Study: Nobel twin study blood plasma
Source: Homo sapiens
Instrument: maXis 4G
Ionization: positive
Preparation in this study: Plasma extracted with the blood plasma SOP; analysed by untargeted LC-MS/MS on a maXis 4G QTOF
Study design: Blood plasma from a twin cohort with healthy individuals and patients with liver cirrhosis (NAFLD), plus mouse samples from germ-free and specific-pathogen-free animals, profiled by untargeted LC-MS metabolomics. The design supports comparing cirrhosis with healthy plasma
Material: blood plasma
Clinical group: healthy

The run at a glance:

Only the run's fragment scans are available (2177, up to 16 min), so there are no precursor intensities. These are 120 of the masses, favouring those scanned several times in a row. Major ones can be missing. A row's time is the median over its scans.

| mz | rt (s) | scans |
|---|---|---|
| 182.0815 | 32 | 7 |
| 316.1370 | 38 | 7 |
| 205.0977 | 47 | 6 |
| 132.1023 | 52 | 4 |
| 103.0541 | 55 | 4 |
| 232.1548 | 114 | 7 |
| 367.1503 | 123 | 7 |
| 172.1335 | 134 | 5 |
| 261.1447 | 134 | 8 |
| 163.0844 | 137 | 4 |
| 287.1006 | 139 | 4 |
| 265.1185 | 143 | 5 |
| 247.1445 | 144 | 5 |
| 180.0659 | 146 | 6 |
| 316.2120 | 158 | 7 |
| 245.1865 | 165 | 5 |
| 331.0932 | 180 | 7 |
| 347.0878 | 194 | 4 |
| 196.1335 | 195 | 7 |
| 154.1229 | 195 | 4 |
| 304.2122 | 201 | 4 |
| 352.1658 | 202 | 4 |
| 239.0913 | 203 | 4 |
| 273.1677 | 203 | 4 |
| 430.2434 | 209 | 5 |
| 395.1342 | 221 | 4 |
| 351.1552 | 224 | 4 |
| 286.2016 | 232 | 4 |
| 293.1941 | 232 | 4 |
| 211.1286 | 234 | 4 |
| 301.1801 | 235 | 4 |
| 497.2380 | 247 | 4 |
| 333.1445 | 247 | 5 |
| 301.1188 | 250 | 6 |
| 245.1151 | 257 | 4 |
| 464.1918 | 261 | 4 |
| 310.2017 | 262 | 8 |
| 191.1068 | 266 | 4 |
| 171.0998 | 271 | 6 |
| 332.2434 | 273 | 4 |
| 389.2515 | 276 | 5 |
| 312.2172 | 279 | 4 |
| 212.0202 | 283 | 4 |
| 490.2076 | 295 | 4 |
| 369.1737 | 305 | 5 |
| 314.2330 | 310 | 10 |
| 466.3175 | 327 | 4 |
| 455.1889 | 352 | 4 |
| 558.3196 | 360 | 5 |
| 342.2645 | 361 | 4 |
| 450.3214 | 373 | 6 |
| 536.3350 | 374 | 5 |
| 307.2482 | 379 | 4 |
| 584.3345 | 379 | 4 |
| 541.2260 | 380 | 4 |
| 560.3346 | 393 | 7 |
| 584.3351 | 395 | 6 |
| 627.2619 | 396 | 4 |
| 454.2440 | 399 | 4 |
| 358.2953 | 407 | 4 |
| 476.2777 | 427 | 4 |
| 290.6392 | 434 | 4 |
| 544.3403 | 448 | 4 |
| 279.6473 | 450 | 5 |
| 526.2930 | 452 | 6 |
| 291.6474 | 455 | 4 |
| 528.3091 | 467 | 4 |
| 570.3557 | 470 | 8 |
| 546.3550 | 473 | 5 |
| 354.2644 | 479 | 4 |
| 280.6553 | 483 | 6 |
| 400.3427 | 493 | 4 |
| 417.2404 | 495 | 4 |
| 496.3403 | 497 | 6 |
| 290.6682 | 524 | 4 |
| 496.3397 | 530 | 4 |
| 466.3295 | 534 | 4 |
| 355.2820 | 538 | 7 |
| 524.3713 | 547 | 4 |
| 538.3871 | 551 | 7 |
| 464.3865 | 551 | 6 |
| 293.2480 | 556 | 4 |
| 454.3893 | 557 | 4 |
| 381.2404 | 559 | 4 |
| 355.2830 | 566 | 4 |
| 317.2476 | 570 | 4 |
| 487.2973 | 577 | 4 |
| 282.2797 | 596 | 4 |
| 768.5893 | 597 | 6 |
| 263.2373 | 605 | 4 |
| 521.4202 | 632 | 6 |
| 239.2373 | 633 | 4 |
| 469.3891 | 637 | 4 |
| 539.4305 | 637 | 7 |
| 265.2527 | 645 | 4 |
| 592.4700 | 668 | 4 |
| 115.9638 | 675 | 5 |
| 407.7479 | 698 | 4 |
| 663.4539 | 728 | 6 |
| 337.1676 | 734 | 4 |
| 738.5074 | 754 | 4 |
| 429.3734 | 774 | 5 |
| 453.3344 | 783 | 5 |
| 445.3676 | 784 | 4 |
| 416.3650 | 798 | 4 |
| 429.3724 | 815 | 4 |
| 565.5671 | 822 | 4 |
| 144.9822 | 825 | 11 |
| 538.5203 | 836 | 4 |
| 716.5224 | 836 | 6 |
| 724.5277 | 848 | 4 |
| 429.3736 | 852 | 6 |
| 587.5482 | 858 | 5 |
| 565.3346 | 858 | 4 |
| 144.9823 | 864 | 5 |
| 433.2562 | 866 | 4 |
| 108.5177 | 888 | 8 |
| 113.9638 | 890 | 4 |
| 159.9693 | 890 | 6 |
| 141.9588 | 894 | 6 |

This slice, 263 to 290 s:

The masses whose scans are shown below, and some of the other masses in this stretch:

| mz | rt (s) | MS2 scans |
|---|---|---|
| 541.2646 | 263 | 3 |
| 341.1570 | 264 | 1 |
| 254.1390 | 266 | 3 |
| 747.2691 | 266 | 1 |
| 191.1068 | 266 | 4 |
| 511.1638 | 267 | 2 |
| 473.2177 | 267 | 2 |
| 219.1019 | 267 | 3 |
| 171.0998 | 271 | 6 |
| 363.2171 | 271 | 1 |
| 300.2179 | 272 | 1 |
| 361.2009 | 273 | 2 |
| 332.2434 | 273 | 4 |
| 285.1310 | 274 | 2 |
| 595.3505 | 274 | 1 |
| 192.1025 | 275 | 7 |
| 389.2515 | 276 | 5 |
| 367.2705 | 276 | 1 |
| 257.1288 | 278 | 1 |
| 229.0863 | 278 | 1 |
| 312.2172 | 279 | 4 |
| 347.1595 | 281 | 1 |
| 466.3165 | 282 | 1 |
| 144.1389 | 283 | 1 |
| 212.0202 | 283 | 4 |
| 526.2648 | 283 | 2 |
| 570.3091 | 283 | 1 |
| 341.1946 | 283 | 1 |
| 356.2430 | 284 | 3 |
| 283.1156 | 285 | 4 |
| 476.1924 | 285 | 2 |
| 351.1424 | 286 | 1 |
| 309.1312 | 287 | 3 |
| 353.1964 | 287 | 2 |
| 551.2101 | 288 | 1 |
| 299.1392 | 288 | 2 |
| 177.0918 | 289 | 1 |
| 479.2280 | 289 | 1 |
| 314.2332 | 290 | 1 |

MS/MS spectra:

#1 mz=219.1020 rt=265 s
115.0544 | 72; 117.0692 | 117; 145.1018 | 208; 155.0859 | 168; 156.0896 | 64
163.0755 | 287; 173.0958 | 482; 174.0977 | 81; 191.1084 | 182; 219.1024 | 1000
Ion formula C13H15O3+; adduct and structure open. Confidence 1.00.
Peaks: 219.1024 C13H15O3+ precursor | 173.0958 C12H13O+ (CH2O2 lost) | 163.0755 C10H11O2+ (C3H4O lost) | 155.0859 C12H11+ (CH2O2 + H2O lost) | 145.1018 C11H13+ (C2H2O3 lost) | 117.0692 C9H9+ | 115.0544 C9H7+

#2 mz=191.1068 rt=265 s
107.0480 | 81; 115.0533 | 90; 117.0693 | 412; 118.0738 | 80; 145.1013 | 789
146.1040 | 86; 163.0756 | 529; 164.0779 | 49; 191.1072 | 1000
Ion formula C12H15O2+; adduct and structure open. Possibly formed in the source. Confidence 1.00.
Peaks: 191.1072 C12H15O2+ precursor | 163.0756 C10H11O2+ (C2H4 lost) | 145.1013 C11H13+ (CH2O2 lost) | 117.0693 C9H9+ (C3H6O2 lost) | 115.0533 C9H7+ (C3H8O2 lost)

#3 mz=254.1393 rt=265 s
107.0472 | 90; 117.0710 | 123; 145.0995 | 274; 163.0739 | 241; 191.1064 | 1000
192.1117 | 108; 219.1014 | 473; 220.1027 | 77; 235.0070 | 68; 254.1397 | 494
[M+NH4]+ of C13H16O4, probably Ibuprofen carboxy acid, CC(Cc1ccc(C(C)C(=O)O)cc1)C(=O)O. A better scan would help confirm this. Confidence 0.76.
Peaks: 254.1397 C13H20NO4+ precursor | 219.1014 C13H15O3+ (H2O + NH3 lost) | 191.1064 C12H15O2+ (CH5NO2 lost)
Candidates for C13H16O4 [M+NH4]+, with the chance of each: Ibuprofen carboxy acid, CC(Cc1ccc(C(C)C(=O)O)cc1)C(=O)O: 76% | something else: 24%

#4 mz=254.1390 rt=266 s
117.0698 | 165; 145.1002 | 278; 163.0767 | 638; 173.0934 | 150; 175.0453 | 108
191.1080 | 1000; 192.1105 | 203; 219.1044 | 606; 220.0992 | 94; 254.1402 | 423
Ion formula C13H20NO4+; adduct and structure open. A better scan would help confirm this.

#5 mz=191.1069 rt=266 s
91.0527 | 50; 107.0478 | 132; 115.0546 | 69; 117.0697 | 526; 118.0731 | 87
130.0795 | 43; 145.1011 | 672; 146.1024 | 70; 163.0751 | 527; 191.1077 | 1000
Ion formula C12H15O2+; adduct and structure open. Possibly formed in the source. Confidence 1.00.
Peaks: 191.1077 C12H15O2+ precursor | 163.0751 C10H11O2+ (C2H4 lost) | 145.1011 C11H13+ (CH2O2 lost) | 117.0697 C9H9+ (C3H6O2 lost) | 115.0546 C9H7+ (C3H8O2 lost)

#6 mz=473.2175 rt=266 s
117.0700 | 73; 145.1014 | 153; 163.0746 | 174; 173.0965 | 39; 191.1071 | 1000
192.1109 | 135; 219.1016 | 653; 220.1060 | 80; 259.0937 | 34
Comes out with scan 3, and together they fit one molecule, C13H16O4, as [M+NH4]+ there and [2M+H]+ here. So this ion is probably C26H33O8+.
Peaks: 219.1016 C13H15O3+ | 191.1071 C12H15O2+ | 163.0746 C10H11O2+ | 145.1014 C11H13+ | 117.0700 C9H9+

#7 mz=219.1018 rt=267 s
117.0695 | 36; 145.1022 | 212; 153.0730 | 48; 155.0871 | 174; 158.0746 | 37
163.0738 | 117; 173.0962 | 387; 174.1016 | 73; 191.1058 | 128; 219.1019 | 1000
Comes out with scan 3, and together they fit one molecule, C13H16O4, as [M+NH4]+ there and [M+H-H2O]+ here. So this ion is probably C13H15O3+.

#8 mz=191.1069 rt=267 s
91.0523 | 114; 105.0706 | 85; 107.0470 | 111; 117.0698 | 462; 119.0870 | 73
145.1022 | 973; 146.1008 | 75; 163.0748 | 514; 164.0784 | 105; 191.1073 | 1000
Ion C12H15O2+, likely [M+H]+ of C12H14O2; structure open. A better scan would help confirm this. Confidence 0.73.
Peaks: 191.1073 C12H15O2+ precursor | 163.0748 C10H11O2+ (C2H4 lost) | 145.1022 C11H13+ (CH2O2 lost) | 117.0698 C9H9+ (C3H6O2 lost) | 105.0706 C8H9+ (C4H6O2 lost)

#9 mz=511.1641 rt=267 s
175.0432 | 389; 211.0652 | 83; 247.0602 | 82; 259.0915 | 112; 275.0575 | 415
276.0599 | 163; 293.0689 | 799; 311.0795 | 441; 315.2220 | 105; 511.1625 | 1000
No formula scored well. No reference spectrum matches.

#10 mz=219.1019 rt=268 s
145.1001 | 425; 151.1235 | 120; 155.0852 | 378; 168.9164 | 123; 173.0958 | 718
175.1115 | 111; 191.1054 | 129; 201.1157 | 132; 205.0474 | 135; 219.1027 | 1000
Comes out with scan 3, and the two masses fit one molecule, C13H16O4, as [M+NH4]+ there and [M+H-H2O]+ here. So this ion is probably C13H15O3+.

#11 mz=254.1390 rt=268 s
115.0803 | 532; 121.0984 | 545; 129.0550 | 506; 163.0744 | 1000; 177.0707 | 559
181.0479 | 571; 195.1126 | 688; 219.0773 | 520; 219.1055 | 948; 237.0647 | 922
Best ion formula, uncertain: C13H20NO4+. Much of the strong signal is not assigned to this ion.

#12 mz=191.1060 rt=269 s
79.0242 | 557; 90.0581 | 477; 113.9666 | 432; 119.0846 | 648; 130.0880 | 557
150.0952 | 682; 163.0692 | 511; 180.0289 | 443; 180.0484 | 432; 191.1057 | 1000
Best ion formula, uncertain: C12H15O2+. A better scan would help confirm this. Much of the strong signal is not assigned to this ion.

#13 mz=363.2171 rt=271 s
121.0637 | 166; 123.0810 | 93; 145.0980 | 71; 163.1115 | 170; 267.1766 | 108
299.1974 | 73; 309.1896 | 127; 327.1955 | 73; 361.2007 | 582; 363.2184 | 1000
Ion C21H31O5+, likely [M+H]+ of C21H30O5; structure open.

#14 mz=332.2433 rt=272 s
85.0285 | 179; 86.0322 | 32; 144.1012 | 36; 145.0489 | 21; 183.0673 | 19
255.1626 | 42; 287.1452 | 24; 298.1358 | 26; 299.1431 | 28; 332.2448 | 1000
acylcarnitine; CAR 10:0;O; C17H33NO5; [M+H]+.
Peaks: 332.2448 C17H34NO5+ precursor | 145.0489 C6H9O4+ | 144.1012 C7H14NO2+ | 85.0285 C4H5O2+

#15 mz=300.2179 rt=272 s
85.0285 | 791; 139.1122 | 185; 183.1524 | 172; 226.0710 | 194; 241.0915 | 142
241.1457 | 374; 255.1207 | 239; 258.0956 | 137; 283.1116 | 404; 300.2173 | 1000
Ion formula C16H30NO4+; adduct and structure open. A better scan would help confirm this.

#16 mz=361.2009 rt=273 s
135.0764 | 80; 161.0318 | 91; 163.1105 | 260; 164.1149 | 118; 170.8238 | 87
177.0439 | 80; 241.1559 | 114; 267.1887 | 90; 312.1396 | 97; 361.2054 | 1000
No formula scored well. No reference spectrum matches.

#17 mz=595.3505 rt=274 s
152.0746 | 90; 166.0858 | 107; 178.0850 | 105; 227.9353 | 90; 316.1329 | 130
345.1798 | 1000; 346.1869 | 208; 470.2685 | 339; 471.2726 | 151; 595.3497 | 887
Best ion formula, uncertain: C33H47N4O6+. A better scan would help confirm this. Confidence 0.73.
Peaks: 595.3497 C33H47N4O6+ precursor | 470.2685 C31H36NO3+ | 345.1798 C19H25N2O4+ | 316.1329 C21H18NO2+ | 178.0850 C8H10N4O+• | 166.0858 C9H12NO2+

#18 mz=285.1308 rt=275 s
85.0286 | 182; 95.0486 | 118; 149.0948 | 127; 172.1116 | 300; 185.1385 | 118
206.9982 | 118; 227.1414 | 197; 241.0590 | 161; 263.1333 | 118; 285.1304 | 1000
By mass alone: 85.0286 C4H5O2+. No formula scored well. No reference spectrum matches.

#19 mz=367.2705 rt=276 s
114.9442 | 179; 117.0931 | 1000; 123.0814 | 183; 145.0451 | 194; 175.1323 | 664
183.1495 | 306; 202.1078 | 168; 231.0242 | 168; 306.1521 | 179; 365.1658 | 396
No formula scored well. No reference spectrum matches.

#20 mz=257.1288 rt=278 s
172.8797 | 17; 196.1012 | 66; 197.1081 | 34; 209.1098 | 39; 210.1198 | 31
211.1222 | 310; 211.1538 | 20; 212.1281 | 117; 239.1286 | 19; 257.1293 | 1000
Ion formula C15H17N2O2+; adduct and structure open. Confidence 0.94.
Peaks: 257.1293 C15H17N2O2+ precursor | 211.1222 C14H15N2+ (CH2O2 lost) | 197.1081 C13H13N2+ (C2H4O2 lost)

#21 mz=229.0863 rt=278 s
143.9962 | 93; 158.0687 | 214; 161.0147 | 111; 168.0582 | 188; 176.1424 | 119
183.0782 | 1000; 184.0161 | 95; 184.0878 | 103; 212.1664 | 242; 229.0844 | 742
No formula scored well. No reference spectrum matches.

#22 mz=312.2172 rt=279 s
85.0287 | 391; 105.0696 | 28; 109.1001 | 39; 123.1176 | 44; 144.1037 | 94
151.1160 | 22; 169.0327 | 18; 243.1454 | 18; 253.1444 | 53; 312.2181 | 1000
Ion formula C17H30NO4+; adduct and structure open. Confidence 1.00. Class: Fatty Acyls.
Peaks: 312.2181 C17H30NO4+ precursor | 253.1444 C14H21O4+ (C3H9N lost) | 123.1176 C9H15+ | 105.0696 C8H9+ | 85.0287 C4H5O2+

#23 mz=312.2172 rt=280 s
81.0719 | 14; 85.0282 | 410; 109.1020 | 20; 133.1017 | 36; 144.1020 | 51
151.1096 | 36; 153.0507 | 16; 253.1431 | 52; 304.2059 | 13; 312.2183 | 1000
Level 3: CAR 10:2 | C17H29NO4 | [M+H]+.
Peaks: 312.2183 C17H30NO4+ precursor | 253.1431 C14H21O4+ (C3H9N lost) | 144.1020 C7H14NO2+ | 133.1017 C10H13+ | 109.1020 C8H13+ | 85.0282 C4H5O2+

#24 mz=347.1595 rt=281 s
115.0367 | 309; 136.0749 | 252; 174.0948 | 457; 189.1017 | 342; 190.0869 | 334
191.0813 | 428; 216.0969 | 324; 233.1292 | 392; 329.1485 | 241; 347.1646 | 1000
Precursor loses H2O to 329.1485. No formula scored well. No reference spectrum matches.

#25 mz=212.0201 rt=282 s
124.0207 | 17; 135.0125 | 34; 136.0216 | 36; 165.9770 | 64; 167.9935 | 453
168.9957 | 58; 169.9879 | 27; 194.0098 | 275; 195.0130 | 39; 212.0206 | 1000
[M+H]+ of C9H9NOS2, probably 2-(1,3-benzothiazol-2-ylsulfanyl)ethanol, OCCSc1nc2ccccc2s1. A better scan would help confirm this. Confidence 0.74.
Peaks: 212.0206 C9H10NOS2+ precursor | 194.0098 C9H8NS2+ (H2O lost) | 167.9935 C7H6NS2+ (C2H4O lost) | 165.9770 C7H4NS2+ (C2H6O lost) | 136.0216 C7H6NS+ from *c1nc2ccccc2s1
Candidates for C9H9NOS2 [M+H]+, with the chance of each: 2-(1,3-benzothiazol-2-ylsulfanyl)ethanol, OCCSc1nc2ccccc2s1: 74% | something else: 26%

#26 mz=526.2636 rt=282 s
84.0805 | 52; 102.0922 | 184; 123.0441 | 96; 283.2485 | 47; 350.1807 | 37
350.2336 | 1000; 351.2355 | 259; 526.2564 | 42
Best ion formula, uncertain: C26H40NO10+. A better scan would help confirm this. Confidence 0.82.
Peaks: 350.2336 C20H32NO4+ | 123.0441 C7H7O2+ | 102.0922 C5H12NO+ | 84.0805 C5H10N+

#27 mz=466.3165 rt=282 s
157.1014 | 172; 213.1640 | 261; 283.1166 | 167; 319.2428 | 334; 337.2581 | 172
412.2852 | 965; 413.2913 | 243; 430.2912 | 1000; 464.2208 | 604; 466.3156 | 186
Ion formula C26H44NO6+; adduct and structure open.

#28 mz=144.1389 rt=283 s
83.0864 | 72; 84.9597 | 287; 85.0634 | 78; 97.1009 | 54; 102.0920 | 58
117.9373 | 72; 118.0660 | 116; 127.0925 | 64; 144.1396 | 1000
Best ion formula, uncertain: C8H18NO+. A better scan would help confirm this.

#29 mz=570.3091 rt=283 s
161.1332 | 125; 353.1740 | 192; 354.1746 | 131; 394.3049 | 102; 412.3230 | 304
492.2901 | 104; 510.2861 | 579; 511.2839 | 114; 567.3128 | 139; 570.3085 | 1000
Best ion formula, uncertain: C29H48NO8S+. A better scan would help confirm this.

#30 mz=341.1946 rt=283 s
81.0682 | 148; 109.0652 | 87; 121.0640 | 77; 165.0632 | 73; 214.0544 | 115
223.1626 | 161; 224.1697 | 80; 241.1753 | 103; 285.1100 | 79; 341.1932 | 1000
By mass alone: 109.0652 C7H9O+. No formula scored well. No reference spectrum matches.

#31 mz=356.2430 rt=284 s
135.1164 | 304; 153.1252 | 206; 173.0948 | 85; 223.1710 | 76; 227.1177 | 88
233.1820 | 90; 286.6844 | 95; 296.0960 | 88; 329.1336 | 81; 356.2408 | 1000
By mass alone: 135.1164 C10H15+. No formula scored well. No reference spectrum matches.

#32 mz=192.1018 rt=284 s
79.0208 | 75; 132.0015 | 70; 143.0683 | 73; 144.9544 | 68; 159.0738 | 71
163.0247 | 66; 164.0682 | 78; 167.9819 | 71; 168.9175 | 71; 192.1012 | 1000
Best ion formula, uncertain: C11H14NO2+.

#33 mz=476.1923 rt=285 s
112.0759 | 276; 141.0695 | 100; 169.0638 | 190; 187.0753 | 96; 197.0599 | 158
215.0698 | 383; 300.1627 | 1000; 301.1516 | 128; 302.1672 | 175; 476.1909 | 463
Best ion formula, uncertain: C24H30NO9+. A better scan would help confirm this.

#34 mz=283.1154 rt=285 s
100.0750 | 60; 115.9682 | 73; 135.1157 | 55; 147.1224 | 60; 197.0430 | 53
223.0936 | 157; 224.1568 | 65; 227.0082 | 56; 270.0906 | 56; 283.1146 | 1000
Best ion formula, uncertain: C12H20NaO6+.

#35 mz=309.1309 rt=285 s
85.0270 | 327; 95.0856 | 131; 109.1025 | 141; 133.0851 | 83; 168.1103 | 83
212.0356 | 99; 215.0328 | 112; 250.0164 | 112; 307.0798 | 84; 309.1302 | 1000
By mass alone: 95.0856 C7H11+. No formula scored well. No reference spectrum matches.

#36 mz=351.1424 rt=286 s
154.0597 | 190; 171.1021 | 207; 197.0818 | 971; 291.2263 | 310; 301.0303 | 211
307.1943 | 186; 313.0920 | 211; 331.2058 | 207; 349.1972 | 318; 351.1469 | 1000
By mass alone: 171.1021 C9H15O3+. No formula scored well. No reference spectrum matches.

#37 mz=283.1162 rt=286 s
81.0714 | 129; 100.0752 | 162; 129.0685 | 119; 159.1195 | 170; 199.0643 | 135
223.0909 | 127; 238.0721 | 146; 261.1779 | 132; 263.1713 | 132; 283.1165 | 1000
Best ion formula, uncertain: C12H20NaO6+. A better scan would help confirm this. Much of the strong signal is not assigned to this ion.

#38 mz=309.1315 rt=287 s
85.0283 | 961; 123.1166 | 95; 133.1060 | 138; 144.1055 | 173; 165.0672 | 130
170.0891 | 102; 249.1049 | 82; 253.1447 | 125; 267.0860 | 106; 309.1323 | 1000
Best ion formula, uncertain: C14H22NaO6+. A better scan would help confirm this. Confidence 0.77.
Peaks: 309.1323 C14H22NaO6+ precursor | 123.1166 C9H15+ | 85.0283 C4H5O2+

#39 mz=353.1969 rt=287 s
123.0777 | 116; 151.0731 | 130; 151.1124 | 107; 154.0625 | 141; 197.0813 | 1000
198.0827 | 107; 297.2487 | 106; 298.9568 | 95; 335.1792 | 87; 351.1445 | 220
Best ion formula, uncertain: C19H29O6+. A better scan would help confirm this. Confidence 0.69.
Peaks: 197.0813 C10H13O4+ | 154.0625 C8H10O3+• | 151.1124 C10H15O+

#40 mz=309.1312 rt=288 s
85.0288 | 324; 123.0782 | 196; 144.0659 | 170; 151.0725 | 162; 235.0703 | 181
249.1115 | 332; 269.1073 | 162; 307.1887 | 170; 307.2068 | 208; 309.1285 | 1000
By mass alone: 144.0659 C6H10NO3+, 85.0288 C4H5O2+. No formula scored well. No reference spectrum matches.

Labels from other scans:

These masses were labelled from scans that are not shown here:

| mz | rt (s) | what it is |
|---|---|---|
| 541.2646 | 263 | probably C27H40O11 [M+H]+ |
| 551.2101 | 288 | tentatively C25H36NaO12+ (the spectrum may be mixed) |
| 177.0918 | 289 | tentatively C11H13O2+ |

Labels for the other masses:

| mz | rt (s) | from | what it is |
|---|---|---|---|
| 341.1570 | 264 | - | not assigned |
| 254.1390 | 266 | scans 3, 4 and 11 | likely Ibuprofen carboxy acid, C13H16O4 [M+NH4]+ |
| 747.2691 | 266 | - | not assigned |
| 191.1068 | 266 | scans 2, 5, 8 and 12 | probably C12H14O2 [M+H]+ |
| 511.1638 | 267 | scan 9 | not assigned |
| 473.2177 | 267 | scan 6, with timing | probably [2M+H]+ of the molecule that gives 254.1390 (likely Ibuprofen carboxy acid) |
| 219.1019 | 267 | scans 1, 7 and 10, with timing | probably [M+H-H2O]+ of the molecule that gives 254.1390 (likely Ibuprofen carboxy acid) |
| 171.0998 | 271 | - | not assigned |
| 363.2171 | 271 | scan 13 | probably C21H30O5 [M+H]+ |
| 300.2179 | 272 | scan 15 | probably C16H30NO4+ |
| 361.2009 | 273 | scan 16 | not assigned |
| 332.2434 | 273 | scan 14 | CAR 10:0;O, C17H33NO5 [M+H]+ |
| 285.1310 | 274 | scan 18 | not assigned |
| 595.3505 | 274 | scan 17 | tentatively C33H47N4O6+ |
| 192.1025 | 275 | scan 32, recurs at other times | tentatively C11H14NO2+ (perhaps background, or a peak's tail) |
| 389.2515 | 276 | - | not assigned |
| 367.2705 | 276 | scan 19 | not assigned |
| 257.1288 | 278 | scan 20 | C15H17N2O2+ |
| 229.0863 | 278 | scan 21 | not assigned |
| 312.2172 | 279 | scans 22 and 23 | CAR 10:2, C17H29NO4 [M+H]+ |
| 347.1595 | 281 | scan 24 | not assigned |
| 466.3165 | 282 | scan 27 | probably C26H44NO6+ |
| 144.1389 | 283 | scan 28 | tentatively C8H18NO+ |
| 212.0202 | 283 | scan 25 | likely 2-(1,3-benzothiazol-2-ylsulfanyl)ethanol, C9H9NOS2 [M+H]+, usually a lab contaminant |
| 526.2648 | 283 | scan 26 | tentatively C26H40NO10+ |
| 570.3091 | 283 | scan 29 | tentatively C29H48NO8S+ |
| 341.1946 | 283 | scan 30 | not assigned |
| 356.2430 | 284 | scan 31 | not assigned |
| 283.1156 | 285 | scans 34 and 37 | tentatively C12H20NaO6+ |
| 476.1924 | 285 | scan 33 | tentatively C24H30NO9+ |
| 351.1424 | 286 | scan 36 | not assigned |
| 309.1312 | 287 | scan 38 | tentatively C14H22NaO6+ |
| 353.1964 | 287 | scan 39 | tentatively C19H29O6+ |
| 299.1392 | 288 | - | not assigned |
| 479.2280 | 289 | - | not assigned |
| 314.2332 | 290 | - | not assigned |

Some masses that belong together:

- At 266 s, 3 masses probably come from one molecule, likely Ibuprofen carboxy acid (C13H16O4): 254.1390 [M+NH4]+, 219.1019 [M+H-H2O]+ and 473.2177 [2M+H]+.